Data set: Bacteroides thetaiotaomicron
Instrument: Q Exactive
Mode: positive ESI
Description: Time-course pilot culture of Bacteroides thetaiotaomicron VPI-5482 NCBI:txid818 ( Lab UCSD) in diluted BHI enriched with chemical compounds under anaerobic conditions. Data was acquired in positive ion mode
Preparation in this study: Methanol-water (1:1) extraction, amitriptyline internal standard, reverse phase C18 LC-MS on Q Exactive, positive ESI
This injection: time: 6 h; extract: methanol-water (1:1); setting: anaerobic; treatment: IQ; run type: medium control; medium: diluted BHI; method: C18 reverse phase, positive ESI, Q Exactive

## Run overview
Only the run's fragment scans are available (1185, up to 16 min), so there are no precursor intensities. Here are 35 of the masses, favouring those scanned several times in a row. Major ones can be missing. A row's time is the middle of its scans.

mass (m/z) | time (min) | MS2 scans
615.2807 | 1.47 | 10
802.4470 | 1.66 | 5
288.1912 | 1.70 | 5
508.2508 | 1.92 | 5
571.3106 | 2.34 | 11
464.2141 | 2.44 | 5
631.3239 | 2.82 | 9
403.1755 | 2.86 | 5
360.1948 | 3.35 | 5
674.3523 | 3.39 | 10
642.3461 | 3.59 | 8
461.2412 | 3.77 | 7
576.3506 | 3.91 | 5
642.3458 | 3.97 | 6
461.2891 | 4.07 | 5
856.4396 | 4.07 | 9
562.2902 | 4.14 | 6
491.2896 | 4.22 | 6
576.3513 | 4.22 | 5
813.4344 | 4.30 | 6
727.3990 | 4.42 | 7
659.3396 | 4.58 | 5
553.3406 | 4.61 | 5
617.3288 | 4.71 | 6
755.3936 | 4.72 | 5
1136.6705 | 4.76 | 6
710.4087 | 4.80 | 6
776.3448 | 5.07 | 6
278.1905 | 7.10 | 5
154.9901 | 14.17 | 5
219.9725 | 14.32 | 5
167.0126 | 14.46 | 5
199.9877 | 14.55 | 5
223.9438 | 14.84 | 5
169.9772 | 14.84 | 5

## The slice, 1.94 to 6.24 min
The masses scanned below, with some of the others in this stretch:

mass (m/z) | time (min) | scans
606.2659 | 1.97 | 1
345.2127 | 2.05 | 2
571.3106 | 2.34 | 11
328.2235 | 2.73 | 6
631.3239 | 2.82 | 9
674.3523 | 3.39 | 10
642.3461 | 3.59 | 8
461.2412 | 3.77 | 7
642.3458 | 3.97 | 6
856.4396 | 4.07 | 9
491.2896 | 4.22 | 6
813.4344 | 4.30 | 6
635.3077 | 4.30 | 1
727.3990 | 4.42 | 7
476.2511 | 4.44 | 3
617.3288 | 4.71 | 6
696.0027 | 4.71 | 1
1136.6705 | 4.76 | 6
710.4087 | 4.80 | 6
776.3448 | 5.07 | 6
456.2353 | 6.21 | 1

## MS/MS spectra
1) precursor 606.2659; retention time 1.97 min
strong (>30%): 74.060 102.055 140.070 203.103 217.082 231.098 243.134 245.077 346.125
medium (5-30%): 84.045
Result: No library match. Ranked ion formulas (unconfirmed): C29H40N3O11+ 0.21. Small ions: 140.070 C7H10NO2+, 102.055 C4H8NO2+, 84.045 C4H6NO+, 74.060 C3H8NO+. Possible markers: 84.045 (glutamate or glutamine fragment).

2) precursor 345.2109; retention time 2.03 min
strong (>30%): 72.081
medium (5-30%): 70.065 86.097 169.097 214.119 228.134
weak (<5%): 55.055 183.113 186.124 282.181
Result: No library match. No formula scored well. Small ions: 86.097 C5H12N+, 72.081 C4H10N+, 70.065 C4H8N+. Possible markers: 86.097 (leucine or isoleucine immonium).

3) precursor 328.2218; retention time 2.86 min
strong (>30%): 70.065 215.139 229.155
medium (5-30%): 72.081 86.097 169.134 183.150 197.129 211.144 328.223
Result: Tentatively Diprotin B, CC(C)CC(NC(=O)C1CCCN1C(=O)C(N)C(C)C)C(=O)O or a related isomer (C16H29N3O4, [M+H]+). Likely class: Carboxylic acids and derivatives.
Chance of each structure for C16H29N3O4 [M+H]+: Diprotin B, CC(C)CC(NC(=O)C1CCCN1C(=O)C(N)C(C)C)C(=O)O: 30%; CCC(C)C(NC(=O)C1CCCN1C(=O)C(N)C(C)C)C(=O)O: 11%; other: 59%
Fragment ions: 70.065 = C4H8N+; 72.081 = C4H10N+; 86.097 = C5H12N+; 169.134 = C9H17N2O+; 183.150 = C10H19N2O+; 197.129 = C10H17N2O2+; 211.144 = C11H19N2O2+; 215.139 = C10H19N2O3+; 229.155 = C11H21N2O3+ (C5H9NO lost); 328.223 = precursor

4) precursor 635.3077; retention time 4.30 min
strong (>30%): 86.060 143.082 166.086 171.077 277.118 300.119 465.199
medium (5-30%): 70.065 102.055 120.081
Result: Best ion formula, uncertain: C34H43N4O8+. This spectrum alone may not be enough to confirm it.
Fragment ions: 70.065 = C4H8N+; 86.060 = C4H8NO+; 102.055 = C4H8NO2+; 120.081 = C8H10N+; 143.082 = C6H11N2O2+; 166.086 = C9H12NO2+; 171.077 = C7H11N2O3+; 277.118 = C14H17N2O4+; 300.119 = C12H18N3O6+; 465.199 = C21H29N4O8+

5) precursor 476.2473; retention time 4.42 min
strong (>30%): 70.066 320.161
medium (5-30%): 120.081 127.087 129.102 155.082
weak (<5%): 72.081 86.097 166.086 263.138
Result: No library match. No formula scored well. Small ions: 155.082 C7H11N2O2+, 129.102 C6H13N2O+, 127.087 C6H11N2O+, 120.081 C8H10N+, 70.066 C4H8N+. Possible markers: 70.066 (proline immonium).

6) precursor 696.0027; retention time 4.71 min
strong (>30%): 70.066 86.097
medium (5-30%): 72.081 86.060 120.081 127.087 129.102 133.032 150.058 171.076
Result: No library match. No formula scored well. Small ions: 129.102 C6H13N2O+, 127.087 C6H11N2O+, 120.081 C8H10N+, 86.097 C5H12N+, 86.060 C4H8NO+, 72.081 C4H10N+, 70.066 C4H8N+. Possible markers: 120.081 (phenylalanine immonium), 86.097 (leucine or isoleucine immonium), 70.066 (proline immonium).

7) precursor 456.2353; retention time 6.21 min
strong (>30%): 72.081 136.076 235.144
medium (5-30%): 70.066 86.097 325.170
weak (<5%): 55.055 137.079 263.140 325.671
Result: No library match. No formula scored well. Small ions: 136.076 C8H10NO+, 86.097 C5H12N+, 72.081 C4H10N+, 70.066 C4H8N+. Possible markers: 136.076 (tyrosine immonium).

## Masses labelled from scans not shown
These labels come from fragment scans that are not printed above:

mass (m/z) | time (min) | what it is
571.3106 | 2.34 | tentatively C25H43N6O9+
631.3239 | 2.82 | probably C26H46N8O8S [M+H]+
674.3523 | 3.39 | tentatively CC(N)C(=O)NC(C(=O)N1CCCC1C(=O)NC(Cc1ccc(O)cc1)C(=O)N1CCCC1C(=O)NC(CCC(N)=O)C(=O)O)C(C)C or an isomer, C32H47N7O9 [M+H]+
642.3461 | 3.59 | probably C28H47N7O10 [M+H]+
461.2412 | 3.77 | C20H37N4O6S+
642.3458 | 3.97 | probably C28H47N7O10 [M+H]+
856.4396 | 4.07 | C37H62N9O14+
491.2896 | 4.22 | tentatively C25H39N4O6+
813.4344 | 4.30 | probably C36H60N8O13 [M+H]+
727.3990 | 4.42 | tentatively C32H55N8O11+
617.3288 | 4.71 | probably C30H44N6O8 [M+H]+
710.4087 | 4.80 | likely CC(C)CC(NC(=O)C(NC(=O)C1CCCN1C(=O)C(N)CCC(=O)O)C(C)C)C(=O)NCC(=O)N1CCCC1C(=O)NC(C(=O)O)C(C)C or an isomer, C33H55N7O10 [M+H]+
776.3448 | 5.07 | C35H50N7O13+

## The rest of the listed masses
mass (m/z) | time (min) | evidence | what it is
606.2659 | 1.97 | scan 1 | not assigned
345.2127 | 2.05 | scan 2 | not assigned
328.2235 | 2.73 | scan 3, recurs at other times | tentatively Diprotin B or an isomer, C16H29N3O4 [M+H]+ (perhaps background, or a peak's tail)
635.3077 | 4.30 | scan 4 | tentatively C34H43N4O8+
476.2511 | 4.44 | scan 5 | not assigned
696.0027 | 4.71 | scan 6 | not assigned
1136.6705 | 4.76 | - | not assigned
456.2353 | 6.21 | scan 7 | not assigned